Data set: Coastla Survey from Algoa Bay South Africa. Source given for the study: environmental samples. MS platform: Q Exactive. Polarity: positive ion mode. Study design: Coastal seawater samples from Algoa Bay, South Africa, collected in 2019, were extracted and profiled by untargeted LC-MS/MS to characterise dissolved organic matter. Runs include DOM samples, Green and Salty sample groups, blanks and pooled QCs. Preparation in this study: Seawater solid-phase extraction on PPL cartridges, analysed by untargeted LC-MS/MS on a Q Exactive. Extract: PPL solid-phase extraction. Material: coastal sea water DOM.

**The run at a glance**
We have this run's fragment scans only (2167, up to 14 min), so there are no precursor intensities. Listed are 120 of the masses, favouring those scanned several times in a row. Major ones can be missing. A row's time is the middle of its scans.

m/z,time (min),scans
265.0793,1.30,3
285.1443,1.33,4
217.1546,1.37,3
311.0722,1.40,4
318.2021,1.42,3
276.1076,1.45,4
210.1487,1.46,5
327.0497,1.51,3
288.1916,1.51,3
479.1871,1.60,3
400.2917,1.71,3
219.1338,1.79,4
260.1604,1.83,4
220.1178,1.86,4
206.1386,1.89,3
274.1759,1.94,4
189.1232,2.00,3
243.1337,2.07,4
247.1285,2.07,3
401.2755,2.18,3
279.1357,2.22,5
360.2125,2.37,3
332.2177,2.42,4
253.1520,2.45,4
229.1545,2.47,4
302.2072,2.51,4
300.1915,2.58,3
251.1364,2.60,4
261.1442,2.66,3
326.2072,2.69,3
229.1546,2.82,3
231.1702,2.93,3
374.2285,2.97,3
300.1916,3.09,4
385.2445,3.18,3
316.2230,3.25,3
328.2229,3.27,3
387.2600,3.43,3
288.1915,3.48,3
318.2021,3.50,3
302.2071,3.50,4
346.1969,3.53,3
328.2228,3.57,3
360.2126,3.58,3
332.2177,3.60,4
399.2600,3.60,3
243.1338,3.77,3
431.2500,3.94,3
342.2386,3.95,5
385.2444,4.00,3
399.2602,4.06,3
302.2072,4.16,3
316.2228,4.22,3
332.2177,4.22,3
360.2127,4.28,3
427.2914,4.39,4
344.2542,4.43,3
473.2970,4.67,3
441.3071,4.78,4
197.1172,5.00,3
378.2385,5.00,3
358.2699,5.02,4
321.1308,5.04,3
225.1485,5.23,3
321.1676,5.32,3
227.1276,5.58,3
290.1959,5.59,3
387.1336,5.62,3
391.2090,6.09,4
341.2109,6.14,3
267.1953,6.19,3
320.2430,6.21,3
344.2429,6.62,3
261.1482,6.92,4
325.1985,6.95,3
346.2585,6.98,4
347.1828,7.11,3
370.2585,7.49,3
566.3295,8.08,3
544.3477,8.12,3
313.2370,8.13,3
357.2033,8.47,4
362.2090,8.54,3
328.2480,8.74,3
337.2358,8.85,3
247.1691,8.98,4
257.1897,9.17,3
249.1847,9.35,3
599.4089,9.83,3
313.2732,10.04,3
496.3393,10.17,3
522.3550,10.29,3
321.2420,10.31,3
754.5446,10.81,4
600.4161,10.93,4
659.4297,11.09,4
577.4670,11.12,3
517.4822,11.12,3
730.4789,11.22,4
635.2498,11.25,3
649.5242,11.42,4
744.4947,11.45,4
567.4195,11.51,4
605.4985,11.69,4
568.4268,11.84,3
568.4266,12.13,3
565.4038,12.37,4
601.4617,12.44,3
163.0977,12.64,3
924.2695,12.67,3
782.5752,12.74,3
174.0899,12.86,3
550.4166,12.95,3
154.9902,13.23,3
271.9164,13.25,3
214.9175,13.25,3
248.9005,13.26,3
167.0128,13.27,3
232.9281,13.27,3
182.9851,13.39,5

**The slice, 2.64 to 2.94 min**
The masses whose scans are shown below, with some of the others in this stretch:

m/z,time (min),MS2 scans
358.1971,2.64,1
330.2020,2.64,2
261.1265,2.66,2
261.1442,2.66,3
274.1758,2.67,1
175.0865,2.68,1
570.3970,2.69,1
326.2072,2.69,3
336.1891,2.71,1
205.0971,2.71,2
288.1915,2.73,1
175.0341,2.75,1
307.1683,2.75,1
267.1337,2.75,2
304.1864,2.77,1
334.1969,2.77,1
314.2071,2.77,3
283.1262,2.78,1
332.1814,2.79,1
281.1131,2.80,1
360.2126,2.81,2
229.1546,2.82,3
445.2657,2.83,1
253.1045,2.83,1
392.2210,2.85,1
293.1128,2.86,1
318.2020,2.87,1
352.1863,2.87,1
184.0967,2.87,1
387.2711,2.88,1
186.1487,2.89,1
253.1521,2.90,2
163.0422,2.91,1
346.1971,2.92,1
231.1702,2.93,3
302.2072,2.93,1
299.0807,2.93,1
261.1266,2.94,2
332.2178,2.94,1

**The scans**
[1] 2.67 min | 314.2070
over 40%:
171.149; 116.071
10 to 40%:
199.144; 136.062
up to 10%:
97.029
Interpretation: Tentatively Val-Val-Pro, CC(C)C(N)C(=O)NC(C(=O)N1CCCC1C(=O)O)C(C)C or a related isomer (C15H27N3O4, [M+H]+). Confidence 0.67. Likely class: Carboxylic acids and derivatives.
Fragment ions:
- 199.144 C10H19N2O2+
- 171.149 C9H19N2O+
- 116.071 C5H10NO2+
- 97.029 C5H5O2+

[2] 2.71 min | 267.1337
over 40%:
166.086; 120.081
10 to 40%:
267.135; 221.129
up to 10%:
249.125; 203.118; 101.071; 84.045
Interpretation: [M+H]+ of C13H18N2O4; probably H-Thr-Phe-OH, CC(O)C(N)C(=O)NC(Cc1ccccc1)C(=O)O or a near isomer. Confidence 0.86.
Fragment ions:
- 267.135 precursor
- 249.125 C13H17N2O3+ loss of H2O
- 221.129 C12H17N2O2+ loss of CH2O2
- 166.086 C9H12NO2+
- 120.081 C8H10N+
- 101.071 C4H9N2O+
- 84.045 C4H6NO+

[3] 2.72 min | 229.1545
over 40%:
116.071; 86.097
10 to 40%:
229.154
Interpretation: Likely formula C11H20N2O3 ([M+H]+, ion C11H21N2O3+). Confidence 0.99. Likely class: Carboxylic acids and derivatives.
Structure candidates for C11H20N2O3 [M+H]+, most likely first:
- H-Ile-Pro-OH, CCC(C)C(N)C(=O)N1CCCC1C(=O)O: 0.29
- Leucylproline, CC(C)CC(N)C(=O)N1CCCC1C(=O)O: 0.17
- not listed: 0.54
Fragment ions:
- 229.154 precursor
- 116.071 C5H10NO2+
- 86.097 C5H12N+

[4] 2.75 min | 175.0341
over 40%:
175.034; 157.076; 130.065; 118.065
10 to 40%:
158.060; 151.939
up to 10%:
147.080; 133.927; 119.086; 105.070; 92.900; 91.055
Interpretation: No formula scored well. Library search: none.

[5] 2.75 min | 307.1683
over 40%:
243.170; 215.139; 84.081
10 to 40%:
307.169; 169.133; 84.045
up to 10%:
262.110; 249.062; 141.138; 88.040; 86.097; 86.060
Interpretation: Formula candidates: C13H27N2O4S+ 0.57. The first would be C13H26N2O4S as [M+H]+. Under C13H27N2O4S+: peaks explained: 262.110 C11H20NO4S+, 243.170 C12H23N2O3+, 215.139 C10H19N2O3+, 169.133 C9H17N2O+, 141.138 C8H17N2+, 86.097 C5H12N+, 86.060 C4H8NO+, 84.081 C5H10N+, 84.045 C4H6NO+. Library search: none.

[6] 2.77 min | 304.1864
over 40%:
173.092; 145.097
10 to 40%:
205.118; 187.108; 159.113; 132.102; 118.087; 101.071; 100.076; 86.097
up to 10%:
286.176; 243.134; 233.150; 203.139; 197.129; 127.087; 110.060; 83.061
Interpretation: Likely formula C13H25N3O5 ([M+H]+, ion C13H26N3O5+). Confidence 0.95. Likely class: Polypeptides.
Structure candidates for C13H25N3O5 [M+H]+, most likely first:
- Ala-Thr-Leu, CC(C)CC(NC(=O)C(NC(=O)C(C)N)C(C)O)C(=O)O: 0.10
- Thr-Ala-Leu, CC(C)CC(NC(=O)C(C)NC(=O)C(N)C(C)O)C(=O)O: 0.06
- Ala-Thr-Ile, CCC(C)C(NC(=O)C(NC(=O)C(C)N)C(C)O)C(=O)O: 0.04
- not listed: 0.80
Fragment ions:
- 286.176 C13H24N3O4+ loss of H2O
- 233.150 C10H21N2O4+ loss of C3H5NO
- 205.118 C8H17N2O4+ loss of C5H9NO
- 203.139 C9H19N2O3+
- 197.129 C10H17N2O2+
- 187.108 C8H15N2O3+
- 173.092 C7H13N2O3+
- 159.113 C7H15N2O2+
- 145.097 C6H13N2O2+
- 132.102 C6H14NO2+
- 127.087 C6H11N2O+
- 118.087 C5H12NO2+
- 110.060 C6H8NO+
- 101.071 C4H9N2O+
- 100.076 C5H10NO+
- 86.097 C5H12N+
- 83.061 C4H7N2+

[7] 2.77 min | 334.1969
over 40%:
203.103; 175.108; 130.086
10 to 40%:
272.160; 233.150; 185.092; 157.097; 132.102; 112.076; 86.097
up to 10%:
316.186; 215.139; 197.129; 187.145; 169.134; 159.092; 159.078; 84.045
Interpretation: Likely formula C14H27N3O6 ([M+H]+, ion C14H28N3O6+). Confidence 1.00.
Fragment ions:
- 316.186 C14H26N3O5+ loss of H2O
- 272.160 C12H22N3O4+ loss of C2H6O2
- 233.150 C10H21N2O4+
- 215.139 C10H19N2O3+
- 203.103 C8H15N2O4+
- 197.129 C10H17N2O2+
- 187.145 C9H19N2O2+
- 185.092 C8H13N2O3+
- 175.108 C7H15N2O3+
- 169.134 C9H17N2O+
- 159.092 C10H11N2+
- 157.097 C7H13N2O2+
- 132.102 C6H14NO2+
- 130.086 C6H12NO2+
- 112.076 C6H10NO+
- 86.097 C5H12N+
- 84.045 C4H6NO+

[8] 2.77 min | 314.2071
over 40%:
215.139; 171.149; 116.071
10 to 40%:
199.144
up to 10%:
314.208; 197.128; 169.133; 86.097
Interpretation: Likely formula C15H27N3O4 ([M+H]+, ion C15H28N3O4+). Confidence 0.98.
Fragment ions:
- 314.208 precursor
- 215.139 C10H19N2O3+ loss of C5H9NO
- 199.144 C10H19N2O2+
- 197.128 C10H17N2O2+
- 171.149 C9H19N2O+
- 169.133 C9H17N2O+
- 116.071 C5H10NO2+
- 86.097 C5H12N+

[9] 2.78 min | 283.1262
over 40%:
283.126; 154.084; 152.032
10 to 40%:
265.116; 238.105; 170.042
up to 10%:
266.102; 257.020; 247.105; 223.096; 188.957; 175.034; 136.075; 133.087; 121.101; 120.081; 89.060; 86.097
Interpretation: Tentatively gamma-Glutamylleucine, CC(C)CC(NC(=O)CCC(N)C(=O)O)C(=O)O or a related isomer (C11H20N2O5, [M+Na]+). Confidence 0.52. Likely class: Carboxylic acids and derivatives.
Structure candidates for C11H20N2O5 [M+Na]+, most likely first:
- gamma-Glutamylleucine, CC(C)CC(NC(=O)CCC(N)C(=O)O)C(=O)O: 0.14
- gamma-Glu-Ile, CCC(C)C(NC(=O)CCC(N)C(=O)O)C(=O)O: 0.05
- not listed: 0.81
Fragment ions:
- 283.126 precursor
- 265.116 C11H18N2NaO4+ loss of H2O
- 238.105 C10H17NNaO4+ loss of CH3NO
- 175.034 C5H7N2O5+
- 170.042 C5H9NNaO4+
- 154.084 C6H13NNaO2+
- 152.032 C5H7NNaO3+
- 136.075 C8H10NO+
- 133.087 C6H13O3+
- 120.081 C8H10N+
- 89.060 C4H9O2+
- 86.097 C5H12N+

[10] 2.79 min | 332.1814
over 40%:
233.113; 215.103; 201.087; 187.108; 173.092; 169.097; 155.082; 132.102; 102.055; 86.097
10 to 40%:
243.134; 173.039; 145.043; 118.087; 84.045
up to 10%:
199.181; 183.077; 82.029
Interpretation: Likely formula C14H25N3O6 ([M+H]+, ion C14H26N3O6+). Confidence 0.97.
Structure candidates for C14H25N3O6 [M+H]+, most likely first:
- Glu-Ala-Leu, CC(C)CC(NC(=O)C(C)NC(=O)C(N)CCC(=O)O)C(=O)O: 0.08
- Glu-Ala-Ile, CCC(C)C(NC(=O)C(C)NC(=O)C(N)CCC(=O)O)C(=O)O: 0.05
- not listed: 0.87
Fragment ions:
- 243.134 C11H19N2O4+ loss of C3H7NO2
- 233.113 C9H17N2O5+ loss of C5H9NO
- 215.103 C9H15N2O4+
- 201.087 C8H13N2O4+
- 199.181 C11H23N2O+
- 187.108 C8H15N2O3+
- 183.077 C8H11N2O3+
- 173.092 C7H13N2O3+
- 169.097 C8H13N2O2+
- 155.082 C7H11N2O2+
- 132.102 C6H14NO2+
- 118.087 C5H12NO2+
- 102.055 C4H8NO2+
- 86.097 C5H12N+
- 84.045 C4H6NO+
- 82.029 C4H4NO+

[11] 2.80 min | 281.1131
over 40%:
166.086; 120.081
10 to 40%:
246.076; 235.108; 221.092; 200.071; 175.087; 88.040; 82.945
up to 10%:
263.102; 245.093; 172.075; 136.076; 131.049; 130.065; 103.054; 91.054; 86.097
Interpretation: Level 2: Asp-Phe | C13H16N2O5 | [M+H]+ | NC(CC(=O)O)C(=O)NC(Cc1ccccc1)C(=O)O. Compound class: Organic acids and derivatives > Carboxylic acids and derivatives.
Fragment ions:
- 263.102 C13H15N2O4+ loss of H2O
- 246.076 C13H12NO4+ loss of H2O + NH3
- 245.093 C13H13N2O3+ loss of 2 H2O
- 235.108 C12H15N2O3+ loss of CH2O2
- 221.092 C11H13N2O3+ loss of C2H4O2
- 200.071 C12H10NO2+
- 175.087 C10H11N2O+
- 172.075 C11H10NO+
- 166.086 C9H12NO2+
- 131.049 C9H7O+
- 130.065 C9H8N+
- 120.081 C8H10N+ phenylalanine immonium
- 103.054 C8H7+
- 91.054 C7H7+ benzyl/tropylium
- 88.040 C3H6NO2+

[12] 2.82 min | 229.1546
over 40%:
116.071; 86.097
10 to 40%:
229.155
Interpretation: Likely formula C11H20N2O3 ([M+H]+, ion C11H21N2O3+). Confidence 0.99.
Structure candidates for C11H20N2O3 [M+H]+, most likely first:
- H-Ile-Pro-OH, CCC(C)C(N)C(=O)N1CCCC1C(=O)O: 0.29
- Leucylproline, CC(C)CC(N)C(=O)N1CCCC1C(=O)O: 0.17
- not listed: 0.54
Fragment ions:
- 229.155 precursor
- 116.071 C5H10NO2+
- 86.097 C5H12N+

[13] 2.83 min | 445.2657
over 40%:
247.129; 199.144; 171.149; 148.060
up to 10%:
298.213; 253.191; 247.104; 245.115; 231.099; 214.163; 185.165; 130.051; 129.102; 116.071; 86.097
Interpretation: Likely formula C20H36N4O7 ([M+H]+, ion C20H37N4O7+). Confidence 0.99.
Structure candidates for C20H36N4O7 [M+H]+, most likely first:
- CC(C)C(N)C(=O)NC(C(=O)NC(C(=O)NC(CCC(=O)O)C(=O)O)C(C)C)C(C)C (in silico): 0.09
- CCC(C)C(NC(=O)C(NC(=O)C(N)C(C)C)C(C)C)C(=O)NC(CC(=O)O)C(=O)O: 0.03
- not listed: 0.88
Fragment ions:
- 298.213 C15H28N3O3+
- 247.129 C10H19N2O5+
- 247.104 C8H15N4O5+
- 231.099 C9H15N2O5+
- 199.144 C10H19N2O2+
- 171.149 C9H19N2O+
- 148.060 C5H10NO4+
- 130.051 C5H8NO3+
- 116.071 C5H10NO2+
- 86.097 C5H12N+

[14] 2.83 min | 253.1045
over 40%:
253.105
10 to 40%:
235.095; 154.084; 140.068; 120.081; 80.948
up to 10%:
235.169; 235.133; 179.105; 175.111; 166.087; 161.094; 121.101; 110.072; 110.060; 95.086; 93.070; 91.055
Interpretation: Losses from the precursor: H2O to 235.095, C2H2O3 to 179.105. Small ions: 110.072 C5H8N3+, 110.060 C6H8NO+, 95.086 C7H11+, 93.070 C7H9+, 91.055 C7H7+. No formula scored well. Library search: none.

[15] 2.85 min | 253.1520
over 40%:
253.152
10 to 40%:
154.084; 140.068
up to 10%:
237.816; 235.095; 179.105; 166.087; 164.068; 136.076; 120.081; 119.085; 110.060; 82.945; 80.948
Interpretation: Likely formula C11H22N2O3 ([M+Na]+, ion C11H22N2NaO3+). Confidence 0.93.
Structure candidates for C11H22N2O3 [M+Na]+, most likely first:
- Leucylvaline, CC(C)CC(N)C(=O)NC(C(=O)O)C(C)C: 0.06
- Valylleucine, CC(C)CC(NC(=O)C(N)C(C)C)C(=O)O: 0.06
- ValylIsoleucine, CCC(C)C(NC(=O)C(N)C(C)C)C(=O)O: 0.06
- not listed: 0.82
Fragment ions:
- 253.152 precursor
- 179.105 C9H16NaO2+ loss of C2H6N2O
- 166.087 C9H12NO2+
- 164.068 C7H11NNaO2+ loss of C4H11NO
- 154.084 C6H13NNaO2+ loss of C5H9NO
- 140.068 C5H11NNaO2+
- 136.076 C8H10NO+
- 120.081 C8H10N+
- 110.060 C6H8NO+

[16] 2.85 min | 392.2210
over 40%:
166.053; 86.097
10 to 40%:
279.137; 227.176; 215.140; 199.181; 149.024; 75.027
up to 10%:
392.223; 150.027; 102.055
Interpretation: Likely formula C17H33N3O5S ([M+H]+, ion C17H34N3O5S+). Confidence 0.99. Likely class: Polypeptides.
Fragment ions:
- 392.223 precursor
- 279.137 C11H23N2O4S+
- 227.176 C12H23N2O2+
- 215.140 C10H19N2O3+
- 199.181 C11H23N2O+
- 166.053 C5H12NO3S+
- 149.024 C8H5O3+
- 86.097 C5H12N+
- 75.027 C3H7S+

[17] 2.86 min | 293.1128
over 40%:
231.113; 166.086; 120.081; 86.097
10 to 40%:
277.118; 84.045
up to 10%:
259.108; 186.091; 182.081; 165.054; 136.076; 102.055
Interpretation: Composition C14H17N2O5+; not identified further. Confidence 0.91. Likely class: Carboxylic acids and derivatives.
Fragment ions:
- 231.113 C13H15N2O2+ loss of CH2O3
- 186.091 C12H12NO+
- 182.081 C9H12NO3+
- 166.086 C9H12NO2+
- 165.054 C9H9O3+
- 136.076 C8H10NO+
- 120.081 C8H10N+
- 102.055 C4H8NO2+
- 86.097 C5H12N+
- 84.045 C4H6NO+

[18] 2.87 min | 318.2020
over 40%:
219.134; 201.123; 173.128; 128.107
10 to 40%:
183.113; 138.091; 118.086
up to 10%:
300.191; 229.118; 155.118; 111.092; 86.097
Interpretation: Composition C14H28N3O5+; not identified further. Another ion of the same compound would help confirm this. Confidence 0.95.
Fragment ions:
- 229.118 C10H17N2O4+ loss of C4H11NO
- 219.134 C9H19N2O4+ loss of C5H9NO
- 201.123 C9H17N2O3+
- 183.113 C9H15N2O2+
- 173.128 C8H17N2O2+
- 155.118 C8H15N2O+
- 138.091 C8H12NO+
- 128.107 C7H14NO+
- 118.086 C5H12NO2+
- 111.092 C6H11N2+

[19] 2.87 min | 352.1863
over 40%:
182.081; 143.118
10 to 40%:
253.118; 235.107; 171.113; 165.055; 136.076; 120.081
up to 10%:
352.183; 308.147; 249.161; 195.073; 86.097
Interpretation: Likely formula C17H25N3O5 ([M+H]+, ion C17H26N3O5+). Confidence 0.95.
Structure candidates for C17H25N3O5 [M+H]+, most likely first:
- Gly-Leu-Tyr, CC(C)CC(NC(=O)CN)C(=O)NC(Cc1ccc(O)cc1)C(=O)O: 0.20
- Gly-Ile-Tyr, CCC(C)C(NC(=O)CN)C(=O)NC(Cc1ccc(O)cc1)C(=O)O: 0.12
- not listed: 0.68
Fragment ions:
- 352.183 precursor
- 253.118 C12H17N2O4+ loss of C5H9NO
- 249.161 C14H21N2O2+
- 235.107 C12H15N2O3+
- 182.081 C9H12NO3+
- 171.113 C8H15N2O2+
- 165.055 C9H9O3+
- 143.118 C7H15N2O+
- 136.076 C8H10NO+
- 120.081 C8H10N+
- 86.097 C5H12N+

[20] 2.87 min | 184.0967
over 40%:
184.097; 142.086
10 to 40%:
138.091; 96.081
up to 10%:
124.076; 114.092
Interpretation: Likely formula C9H13NO3 ([M+H]+, ion C9H14NO3+). Confidence 0.96.
Fragment ions:
- 184.097 precursor
- 142.086 C7H12NO2+ loss of C2H2O
- 138.091 C8H12NO+ loss of CH2O2
- 114.092 C6H12NO+ loss of C3H2O2
- 96.081 C6H10N+ loss of C3H4O3

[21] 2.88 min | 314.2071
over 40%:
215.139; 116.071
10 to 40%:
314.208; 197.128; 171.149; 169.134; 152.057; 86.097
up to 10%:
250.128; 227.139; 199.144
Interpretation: Likely formula C15H27N3O4 ([M+H]+, ion C15H28N3O4+). Confidence 0.97.
Fragment ions:
- 314.208 precursor
- 227.139 C11H19N2O3+ loss of C4H9NO
- 215.139 C10H19N2O3+ loss of C5H9NO
- 199.144 C10H19N2O2+
- 197.128 C10H17N2O2+
- 171.149 C9H19N2O+
- 169.134 C9H17N2O+
- 116.071 C5H10NO2+
- 86.097 C5H12N+

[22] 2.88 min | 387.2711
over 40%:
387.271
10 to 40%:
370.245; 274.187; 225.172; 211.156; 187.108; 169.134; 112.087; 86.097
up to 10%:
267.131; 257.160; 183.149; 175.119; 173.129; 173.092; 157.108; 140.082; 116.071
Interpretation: Likely formula C17H34N6O4 ([M+H]+, ion C17H35N6O4+). Confidence 0.95.
Fragment ions:
- 387.271 precursor
- 370.245 C17H32N5O4+ loss of NH3
- 274.187 C11H24N5O3+
- 257.160 C11H21N4O3+
- 225.172 C11H21N4O+
- 211.156 C10H19N4O+
- 187.108 C8H15N2O3+
- 183.149 C10H19N2O+
- 175.119 C6H15N4O2+
- 173.129 C8H17N2O2+
- 173.092 C7H13N2O3+
- 169.134 C9H17N2O+
- 157.108 C6H13N4O+
- 140.082 C6H10N3O+
- 116.071 C5H10NO2+
- 112.087 C5H10N3+
- 86.097 C5H12N+

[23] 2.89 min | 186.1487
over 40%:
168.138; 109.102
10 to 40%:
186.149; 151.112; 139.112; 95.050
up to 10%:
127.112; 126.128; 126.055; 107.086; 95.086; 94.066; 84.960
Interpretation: Composition C10H20NO2+; not identified further. Confidence 1.00.
Fragment ions:
- 186.149 precursor
- 168.138 C10H18NO+ loss of H2O
- 151.112 C10H15O+ loss of H2O + NH3
- 139.112 C9H15O+ loss of CH5NO
- 109.102 C8H13+ loss of C2H7NO2
- 107.086 C8H11+
- 95.050 C6H7O+
- 94.066 C6H8N+

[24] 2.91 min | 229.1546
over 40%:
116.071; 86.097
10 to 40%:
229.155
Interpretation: Composition C11H21N2O3+; not identified further. Confidence 1.00. Likely class: Carboxylic acids and derivatives.
Fragment ions:
- 229.155 precursor
- 116.071 C5H10NO2+
- 86.097 C5H12N+

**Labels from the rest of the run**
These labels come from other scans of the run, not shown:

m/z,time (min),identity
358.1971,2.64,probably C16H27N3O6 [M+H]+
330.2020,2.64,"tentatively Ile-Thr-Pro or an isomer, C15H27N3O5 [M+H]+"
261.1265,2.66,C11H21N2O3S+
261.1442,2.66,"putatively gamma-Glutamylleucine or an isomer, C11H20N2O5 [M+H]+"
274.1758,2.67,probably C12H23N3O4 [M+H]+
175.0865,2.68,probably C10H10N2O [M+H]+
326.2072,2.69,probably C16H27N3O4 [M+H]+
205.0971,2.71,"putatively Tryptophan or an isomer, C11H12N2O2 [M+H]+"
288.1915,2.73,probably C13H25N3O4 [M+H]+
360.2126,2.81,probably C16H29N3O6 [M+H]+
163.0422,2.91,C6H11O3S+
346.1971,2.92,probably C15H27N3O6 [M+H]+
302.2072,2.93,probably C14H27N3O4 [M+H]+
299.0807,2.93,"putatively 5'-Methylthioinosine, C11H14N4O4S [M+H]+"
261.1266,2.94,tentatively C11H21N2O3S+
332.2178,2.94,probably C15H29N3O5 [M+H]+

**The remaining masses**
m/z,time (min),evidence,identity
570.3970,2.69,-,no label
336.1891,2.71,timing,probably [M+Na]+ of the molecule that gives 314.2071 (tentatively Val-Val-Pro or an isomer)
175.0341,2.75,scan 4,no label
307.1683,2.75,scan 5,no label
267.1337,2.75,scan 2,"likely H-Thr-Phe-OH or an isomer, C13H18N2O4 [M+H]+"
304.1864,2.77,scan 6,probably C13H25N3O5 [M+H]+
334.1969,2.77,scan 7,probably C14H27N3O6 [M+H]+
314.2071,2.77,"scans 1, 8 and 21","tentatively Val-Val-Pro or an isomer, C15H27N3O4 [M+H]+"
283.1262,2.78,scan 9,"tentatively gamma-Glutamylleucine or an isomer, C11H20N2O5 [M+Na]+"
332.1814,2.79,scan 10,probably C14H25N3O6 [M+H]+
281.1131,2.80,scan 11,"putatively Asp-Phe, C13H16N2O5 [M+H]+"
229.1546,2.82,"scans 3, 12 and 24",probably C11H20N2O3 [M+H]+
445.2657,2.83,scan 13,probably C20H36N4O7 [M+H]+
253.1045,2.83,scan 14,no label
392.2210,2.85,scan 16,probably C17H33N3O5S [M+H]+
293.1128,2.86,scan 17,C14H17N2O5+
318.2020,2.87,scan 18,probably C14H28N3O5+
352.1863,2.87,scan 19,probably C17H25N3O5 [M+H]+
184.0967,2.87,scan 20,probably C9H13NO3 [M+H]+
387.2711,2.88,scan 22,probably C17H34N6O4 [M+H]+
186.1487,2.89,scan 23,C10H20NO2+
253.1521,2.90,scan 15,probably C11H22N2O3 [M+Na]+
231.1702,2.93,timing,probably [M+H]+ of the molecule that gives 253.1521 (C11H22N2O3)

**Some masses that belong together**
- At 2.77 min, 2 masses probably come from one molecule, tentatively Val-Val-Pro or an isomer (C15H27N3O4): 314.2071 [M+H]+ and 336.1891 [M+Na]+.
- At 2.90 min, 2 masses probably come from one molecule, C11H22N2O3: 253.1521 [M+Na]+ and 231.1702 [M+H]+.